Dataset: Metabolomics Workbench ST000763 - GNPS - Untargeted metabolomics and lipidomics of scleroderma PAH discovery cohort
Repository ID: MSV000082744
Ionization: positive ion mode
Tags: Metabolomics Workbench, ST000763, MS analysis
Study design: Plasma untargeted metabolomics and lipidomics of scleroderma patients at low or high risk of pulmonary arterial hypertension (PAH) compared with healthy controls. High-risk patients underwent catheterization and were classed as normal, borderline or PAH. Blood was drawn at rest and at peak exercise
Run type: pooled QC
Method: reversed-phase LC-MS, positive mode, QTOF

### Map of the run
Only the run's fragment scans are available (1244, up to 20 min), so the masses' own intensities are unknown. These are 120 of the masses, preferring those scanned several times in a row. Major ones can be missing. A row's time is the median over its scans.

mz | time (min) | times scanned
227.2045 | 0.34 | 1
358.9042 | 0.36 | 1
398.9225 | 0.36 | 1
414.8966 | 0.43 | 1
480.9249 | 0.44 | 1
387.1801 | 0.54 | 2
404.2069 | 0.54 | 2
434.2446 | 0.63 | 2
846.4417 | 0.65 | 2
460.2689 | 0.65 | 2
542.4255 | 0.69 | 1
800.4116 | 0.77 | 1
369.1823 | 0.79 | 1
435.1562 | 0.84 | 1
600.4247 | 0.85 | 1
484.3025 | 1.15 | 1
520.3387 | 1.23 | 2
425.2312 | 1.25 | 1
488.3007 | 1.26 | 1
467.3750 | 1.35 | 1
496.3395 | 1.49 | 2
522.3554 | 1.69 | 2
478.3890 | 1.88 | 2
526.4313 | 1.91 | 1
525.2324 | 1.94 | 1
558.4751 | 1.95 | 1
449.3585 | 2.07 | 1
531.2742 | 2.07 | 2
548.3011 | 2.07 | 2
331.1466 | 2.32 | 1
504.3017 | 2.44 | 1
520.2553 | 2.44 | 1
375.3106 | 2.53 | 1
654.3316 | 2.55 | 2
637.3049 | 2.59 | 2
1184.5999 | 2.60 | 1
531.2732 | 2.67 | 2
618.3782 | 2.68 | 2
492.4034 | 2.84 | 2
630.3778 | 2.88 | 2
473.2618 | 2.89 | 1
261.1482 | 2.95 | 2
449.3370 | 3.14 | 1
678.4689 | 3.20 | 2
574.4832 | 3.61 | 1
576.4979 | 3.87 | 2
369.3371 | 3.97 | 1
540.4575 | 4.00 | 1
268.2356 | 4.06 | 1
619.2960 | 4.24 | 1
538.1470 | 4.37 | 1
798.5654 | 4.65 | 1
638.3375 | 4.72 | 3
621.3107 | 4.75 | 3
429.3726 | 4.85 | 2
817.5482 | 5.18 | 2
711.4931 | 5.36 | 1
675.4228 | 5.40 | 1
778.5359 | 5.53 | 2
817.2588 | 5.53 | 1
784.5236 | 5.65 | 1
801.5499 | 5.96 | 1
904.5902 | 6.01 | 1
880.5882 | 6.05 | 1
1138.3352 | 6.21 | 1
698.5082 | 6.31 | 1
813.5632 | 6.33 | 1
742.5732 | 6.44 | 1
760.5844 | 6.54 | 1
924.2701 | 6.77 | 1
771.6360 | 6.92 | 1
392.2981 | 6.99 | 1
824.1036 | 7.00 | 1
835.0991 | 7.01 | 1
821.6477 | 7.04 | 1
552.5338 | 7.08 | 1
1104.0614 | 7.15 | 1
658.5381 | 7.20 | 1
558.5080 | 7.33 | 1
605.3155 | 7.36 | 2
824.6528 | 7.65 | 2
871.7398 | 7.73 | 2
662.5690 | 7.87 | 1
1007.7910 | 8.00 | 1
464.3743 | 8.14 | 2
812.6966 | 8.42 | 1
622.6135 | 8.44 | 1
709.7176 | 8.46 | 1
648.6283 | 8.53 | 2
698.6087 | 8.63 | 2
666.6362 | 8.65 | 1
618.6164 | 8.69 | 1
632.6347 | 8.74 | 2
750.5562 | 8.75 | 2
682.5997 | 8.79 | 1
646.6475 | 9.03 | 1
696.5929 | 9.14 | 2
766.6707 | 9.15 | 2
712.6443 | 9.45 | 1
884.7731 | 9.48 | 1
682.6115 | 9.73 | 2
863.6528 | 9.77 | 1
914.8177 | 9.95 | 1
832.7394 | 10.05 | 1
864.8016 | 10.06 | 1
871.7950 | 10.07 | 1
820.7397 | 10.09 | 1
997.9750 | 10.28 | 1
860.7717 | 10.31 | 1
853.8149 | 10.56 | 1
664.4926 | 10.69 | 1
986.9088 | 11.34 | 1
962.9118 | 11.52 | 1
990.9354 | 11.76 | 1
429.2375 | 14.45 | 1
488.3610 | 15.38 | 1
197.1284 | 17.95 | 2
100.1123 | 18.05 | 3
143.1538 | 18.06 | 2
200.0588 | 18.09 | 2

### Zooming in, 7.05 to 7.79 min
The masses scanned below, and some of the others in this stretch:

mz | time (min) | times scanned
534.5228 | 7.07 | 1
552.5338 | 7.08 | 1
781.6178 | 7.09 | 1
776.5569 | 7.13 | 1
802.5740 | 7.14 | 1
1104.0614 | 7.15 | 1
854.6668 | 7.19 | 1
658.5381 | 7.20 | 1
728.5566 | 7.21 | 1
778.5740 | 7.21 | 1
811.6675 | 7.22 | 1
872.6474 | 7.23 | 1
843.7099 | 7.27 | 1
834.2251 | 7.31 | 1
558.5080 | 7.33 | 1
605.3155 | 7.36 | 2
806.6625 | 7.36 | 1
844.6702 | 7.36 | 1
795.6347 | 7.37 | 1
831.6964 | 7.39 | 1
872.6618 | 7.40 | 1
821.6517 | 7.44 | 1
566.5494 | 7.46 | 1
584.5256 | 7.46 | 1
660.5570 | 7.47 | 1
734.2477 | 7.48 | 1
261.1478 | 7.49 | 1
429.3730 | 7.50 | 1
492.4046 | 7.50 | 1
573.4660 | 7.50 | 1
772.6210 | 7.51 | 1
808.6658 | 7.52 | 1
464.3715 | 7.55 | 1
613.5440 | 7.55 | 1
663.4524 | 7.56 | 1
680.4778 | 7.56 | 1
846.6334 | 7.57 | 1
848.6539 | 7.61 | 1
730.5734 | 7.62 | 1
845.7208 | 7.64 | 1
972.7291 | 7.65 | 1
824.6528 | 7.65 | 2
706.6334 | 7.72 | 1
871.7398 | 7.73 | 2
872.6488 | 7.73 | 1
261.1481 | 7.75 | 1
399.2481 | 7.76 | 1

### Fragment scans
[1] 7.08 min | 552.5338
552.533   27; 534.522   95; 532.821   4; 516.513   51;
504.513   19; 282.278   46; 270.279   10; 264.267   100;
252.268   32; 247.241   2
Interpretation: ceramide; Cer 18:1;O2/17:0; C35H69NO3; [M+H]+.
Fragment ions: 552.533 C35H70NO3+ precursor; 534.522 C35H68NO2+ (loss of H2O); 516.513 C35H66NO+ (loss of 2 H2O); 504.513 C34H66NO+ (loss of CH4O2); 282.278 C18H36NO+; 270.279 C17H36NO+; 264.267 C18H34N+; 252.268 C17H34N+

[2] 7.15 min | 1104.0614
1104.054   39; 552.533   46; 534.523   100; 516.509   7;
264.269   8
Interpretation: Comes out with scan 1, and the two masses fit one molecule, C35H69NO3, as [M+H]+ there and [2M+H]+ here. So this ion is probably C70H139N2O6+.

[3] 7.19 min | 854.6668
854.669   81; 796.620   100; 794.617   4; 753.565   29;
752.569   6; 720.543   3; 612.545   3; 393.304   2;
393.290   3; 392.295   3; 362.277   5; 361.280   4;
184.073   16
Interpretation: Best ion formula, uncertain: C47H94NNaO8P+. This ion alone may not settle the call. (p = 0.70)

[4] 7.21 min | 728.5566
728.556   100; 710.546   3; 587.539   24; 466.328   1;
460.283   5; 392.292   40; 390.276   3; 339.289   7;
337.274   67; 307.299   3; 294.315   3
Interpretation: A weak lead: PE O-36:3, C41H78NO7P, [M+H]+. (p = 0.52).
Fragment ions: 728.556 C41H79NO7P+ precursor; 710.546 C41H77NO6P+ (loss of H2O); 587.539 C39H71O3+; 460.283 C23H43NO6P+; 392.292 C20H43NO4P+; 390.276 C20H41NO4P+; 339.289 C21H39O3+; 337.274 C21H37O3+; 307.299 C21H39O+

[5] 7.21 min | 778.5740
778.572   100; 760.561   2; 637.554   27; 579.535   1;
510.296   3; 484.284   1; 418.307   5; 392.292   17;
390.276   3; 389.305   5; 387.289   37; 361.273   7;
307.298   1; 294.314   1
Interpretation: A weak lead: PE O-40:6, C45H80NO7P, [M+H]+. (p = 0.55).
Fragment ions: 778.572 C45H81NO7P+ precursor; 760.561 C45H79NO6P+ (loss of H2O); 510.296 C27H45NO6P+; 418.307 C22H45NO4P+; 392.292 C20H43NO4P+; 390.276 C20H41NO4P+; 389.305 C25H41O3+; 387.289 C25H39O3+; 361.273 C23H37O3+

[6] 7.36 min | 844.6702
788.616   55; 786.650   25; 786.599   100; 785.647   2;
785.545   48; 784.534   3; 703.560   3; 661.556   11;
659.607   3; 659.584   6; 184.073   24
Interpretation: Best ion formula, uncertain: C48H93NO8P+. The selected precursor is its M+2 isotope peak. (p = 0.51)

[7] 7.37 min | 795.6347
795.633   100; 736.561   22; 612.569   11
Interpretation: Likely formula C44H89N2O6P ([M+Na]+, ion C44H89N2NaO6P+). (p = 0.95). Likely class: Sphingolipids.
Fragment ions: 795.633 C44H89N2NaO6P+ precursor; 736.561 C41H80NNaO6P+ (loss of C3H9N)

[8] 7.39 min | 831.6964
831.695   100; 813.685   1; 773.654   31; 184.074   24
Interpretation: Probably SM 42:1;O3, C47H95N2O7P, as [M+H]+. A better scan would help confirm this. (p = 0.74).
Fragment ions: 831.695 C47H96N2O7P+ precursor; 773.654 C44H90N2O6P+ (loss of C3H6O); 184.074 C5H15NO4P+

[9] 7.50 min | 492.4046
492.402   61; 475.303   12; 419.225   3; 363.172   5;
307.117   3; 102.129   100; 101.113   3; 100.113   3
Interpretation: Best ion formula, uncertain: C30H54NO4+. A better scan would help confirm this. (p = 0.79)

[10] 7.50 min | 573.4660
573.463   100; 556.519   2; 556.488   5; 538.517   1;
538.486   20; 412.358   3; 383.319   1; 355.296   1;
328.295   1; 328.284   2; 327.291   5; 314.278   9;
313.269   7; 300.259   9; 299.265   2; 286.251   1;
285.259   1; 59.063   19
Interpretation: Best ion formula, uncertain: C35H66KO3+. This ion alone may not settle the call.

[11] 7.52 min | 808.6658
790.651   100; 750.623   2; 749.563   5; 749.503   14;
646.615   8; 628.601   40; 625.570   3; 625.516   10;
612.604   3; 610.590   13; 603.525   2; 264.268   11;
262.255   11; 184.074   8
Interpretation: Ion formula C48H90NO8+; adduct and structure open.

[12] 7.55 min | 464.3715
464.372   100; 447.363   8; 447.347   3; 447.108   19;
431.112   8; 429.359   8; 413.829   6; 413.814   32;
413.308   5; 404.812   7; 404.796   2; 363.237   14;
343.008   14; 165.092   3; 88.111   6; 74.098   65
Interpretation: Best ion formula, uncertain: C28H50NO4+. A better scan would help confirm this.

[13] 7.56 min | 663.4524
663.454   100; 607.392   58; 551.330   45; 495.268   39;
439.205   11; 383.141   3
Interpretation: Level 2: Tris(2,4-di-tert-butylphenyl)phosphate | C42H63O4P | [M+H]+ | CC(C)(C)c1ccc(OP(=O)(Oc2ccc(C(C)(C)C)cc2C(C)(C)C)Oc2ccc(C(C)(C)C)cc2C(C)(C)C)c(C(C)(C)C)c1. Belongs to Organic phosphoric acids and derivatives.
Fragment ions: 663.454 C42H64O4P+ precursor; 607.392 C38H56O4P+ (loss of C4H8); 551.330 C34H48O4P+; 495.268 C30H40O4P+; 439.205 C26H32O4P+; 383.141 C22H24O4P+

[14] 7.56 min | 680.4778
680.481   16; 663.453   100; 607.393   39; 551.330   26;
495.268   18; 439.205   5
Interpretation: Appears at about the same time as scan 13, and the two masses fit one molecule, C42H63O4P, as [M+H]+ there and [M+NH4]+ here. [M+NH4]+ of C42H63O4P, probably Tris(2,4-di-tert-butylphenyl)phosphate, CC(C)(C)c1ccc(OP(=O)(Oc2ccc(C(C)(C)C)cc2C(C)(C)C)Oc2ccc(C(C)(C)C)cc2C(C)(C)C)c(C(C)(C)C)c1. (p = 0.73). Likely class: Organic phosphoric acids and derivatives.
Fragment ions: 680.481 C42H67NO4P+ precursor; 663.453 C42H64O4P+ (loss of NH3); 607.393 C38H56O4P+ (loss of C4H11N); 551.330 C34H48O4P+; 495.268 C30H40O4P+; 439.205 C26H32O4P+
Chance of each structure for C42H63O4P [M+NH4]+: Tris(2,4-di-tert-butylphenyl)phosphate, CC(C)(C)c1ccc(OP(=O)(Oc2ccc(C(C)(C)C)cc2C(C)(C)C)Oc2ccc(C(C)(C)C)cc2C(C)(C)C)c(C(C)(C)C)c1: 73%; tris(3,5-ditert-butylphenyl) phosphate, CC(C)(C)c1cc(OP(=O)(Oc2cc(C(C)(C)C)cc(C(C)(C)C)c2)Oc2cc(C(C)(C)C)cc(C(C)(C)C)c2)cc(C(C)(C)C)c1: 4%; not listed: 23%

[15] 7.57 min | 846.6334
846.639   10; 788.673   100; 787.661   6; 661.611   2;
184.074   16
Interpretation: Best ion formula, uncertain: C48H90NNaO7P+. A better scan would help confirm this. Much of the strong signal is not assigned to this ion.

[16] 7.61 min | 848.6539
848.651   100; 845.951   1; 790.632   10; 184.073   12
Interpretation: Likely formula C50H90NO7P ([M+H]+, ion C50H91NO7P+). (p = 0.77). Likely class: Glycerophospholipids. A better scan would help confirm this.
Fragment ions: 848.651 C50H91NO7P+ precursor; 184.073 C5H15NO4P+

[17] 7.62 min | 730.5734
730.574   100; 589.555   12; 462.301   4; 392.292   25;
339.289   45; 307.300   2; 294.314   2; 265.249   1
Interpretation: A weak lead: PE O-36:2, C41H80NO7P, [M+H]+. (p = 0.55).
Fragment ions: 730.574 C41H81NO7P+ precursor; 589.555 C39H73O3+; 462.301 C23H45NO6P+; 392.292 C20H43NO4P+; 339.289 C21H39O3+; 307.300 C21H39O+

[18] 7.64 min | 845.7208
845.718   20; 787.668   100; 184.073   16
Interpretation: Best ion formula, uncertain: C48H97N2O9+. This ion alone may not settle the call. (p = 0.55).
Fragment ions: 845.718 C48H97N2O9+ precursor; 787.668 C46H91O9+ (loss of C2H6N2)

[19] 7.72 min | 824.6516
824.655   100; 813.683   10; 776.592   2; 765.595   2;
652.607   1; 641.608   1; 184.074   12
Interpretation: [M+H]+ of PC O-40:4, C48H90NO7P (rule-based lipid annotation).
Fragment ions: 824.655 C48H91NO7P+ precursor; 776.592 C46H83NO6P+; 652.607 C44H78NO2+; 184.074 C5H15NO4P+

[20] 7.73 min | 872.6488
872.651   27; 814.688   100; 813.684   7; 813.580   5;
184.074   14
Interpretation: Best ion formula, uncertain: C50H92NNaO7P+. Much of the strong signal is not assigned to this ion.

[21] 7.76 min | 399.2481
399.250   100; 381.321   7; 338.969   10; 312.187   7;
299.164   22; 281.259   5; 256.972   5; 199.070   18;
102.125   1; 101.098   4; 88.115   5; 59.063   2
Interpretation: [M+H]+ of C18H39O7P; probably Tri(butoxyethyl)phosphate, CCCCOCCOP(=O)(OCCOCCCC)OCCOCCCC or a near isomer.

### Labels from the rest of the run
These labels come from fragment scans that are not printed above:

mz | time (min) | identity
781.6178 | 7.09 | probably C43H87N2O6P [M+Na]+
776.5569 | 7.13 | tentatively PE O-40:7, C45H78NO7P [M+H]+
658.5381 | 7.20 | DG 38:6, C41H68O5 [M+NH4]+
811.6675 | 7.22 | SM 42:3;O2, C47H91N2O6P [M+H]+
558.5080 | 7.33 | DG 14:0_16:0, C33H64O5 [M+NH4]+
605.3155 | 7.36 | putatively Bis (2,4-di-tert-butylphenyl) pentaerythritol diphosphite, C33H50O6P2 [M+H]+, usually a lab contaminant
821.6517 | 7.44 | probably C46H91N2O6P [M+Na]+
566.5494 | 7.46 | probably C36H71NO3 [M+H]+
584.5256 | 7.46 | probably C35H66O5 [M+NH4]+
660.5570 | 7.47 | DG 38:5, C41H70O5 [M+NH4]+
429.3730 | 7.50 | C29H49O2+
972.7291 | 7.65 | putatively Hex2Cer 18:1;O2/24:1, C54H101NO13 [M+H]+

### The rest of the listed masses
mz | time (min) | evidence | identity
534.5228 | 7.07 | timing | probably [M+H-H2O]+ of the molecule that gives 552.5338 (Cer 18:1;O2/17:0)
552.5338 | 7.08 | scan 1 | Cer 18:1;O2/17:0, C35H69NO3 [M+H]+
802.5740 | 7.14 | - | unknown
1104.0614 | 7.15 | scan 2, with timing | probably [2M+H]+ of the molecule that gives 552.5338 (Cer 18:1;O2/17:0)
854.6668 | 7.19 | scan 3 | tentatively C47H94NNaO8P+
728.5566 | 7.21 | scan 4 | tentatively PE O-36:3, C41H78NO7P [M+H]+
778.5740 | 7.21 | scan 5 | tentatively PE O-40:6, C45H80NO7P [M+H]+
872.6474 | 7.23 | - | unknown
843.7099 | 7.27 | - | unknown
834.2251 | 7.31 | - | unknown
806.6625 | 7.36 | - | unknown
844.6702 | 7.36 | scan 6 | perhaps an isotope peak of C48H93NO8P+
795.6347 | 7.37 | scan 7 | probably C44H89N2O6P [M+Na]+
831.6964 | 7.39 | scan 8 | likely SM 42:1;O3, C47H95N2O7P [M+H]+
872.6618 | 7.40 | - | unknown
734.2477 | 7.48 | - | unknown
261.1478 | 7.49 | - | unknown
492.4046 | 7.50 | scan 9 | tentatively C30H54NO4+
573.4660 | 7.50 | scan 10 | tentatively C35H66KO3+
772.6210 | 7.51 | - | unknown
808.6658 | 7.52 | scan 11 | probably C48H90NO8+
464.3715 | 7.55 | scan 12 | tentatively C28H50NO4+
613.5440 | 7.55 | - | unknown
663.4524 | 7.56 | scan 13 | putatively Tris(2,4-di-tert-butylphenyl)phosphate, C42H63O4P [M+H]+, usually a lab contaminant
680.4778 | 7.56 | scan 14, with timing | probably [M+NH4]+ of the molecule that gives 663.4524 (putatively Tris(2,4-di-tert-butylphenyl)phosphate), usually a lab contaminant
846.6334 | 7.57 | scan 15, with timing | probably [M+Na]+ of the molecule that gives 824.6528 (PC O-40:4)
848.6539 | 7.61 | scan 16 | probably C50H90NO7P [M+H]+
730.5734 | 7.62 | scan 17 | tentatively PE O-36:2, C41H80NO7P [M+H]+
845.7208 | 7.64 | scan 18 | tentatively C48H97N2O9+
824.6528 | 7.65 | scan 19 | PC O-40:4, C48H90NO7P [M+H]+
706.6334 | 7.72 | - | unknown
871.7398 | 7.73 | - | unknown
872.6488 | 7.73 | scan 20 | tentatively C50H92NNaO7P+ (the spectrum may be mixed)
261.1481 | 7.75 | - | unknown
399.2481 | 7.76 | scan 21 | likely Tri(butoxyethyl)phosphate or an isomer, C18H39O7P [M+H]+, usually a lab contaminant

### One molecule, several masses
- At 7.08 min, 3 masses probably come from one molecule, Cer 18:1;O2/17:0 (C35H69NO3): 552.5338 [M+H]+, 534.5228 [M+H-H2O]+ and 1104.0614 [2M+H]+.
- At 7.56 min, 2 masses probably come from one molecule, putatively Tris(2,4-di-tert-butylphenyl)phosphate (C42H63O4P), usually a lab contaminant: 663.4524 [M+H]+ and 680.4778 [M+NH4]+.
- At 7.65 min, 2 masses probably come from one molecule, PC O-40:4 (C48H90NO7P): 824.6528 [M+H]+ and 846.6334 [M+Na]+.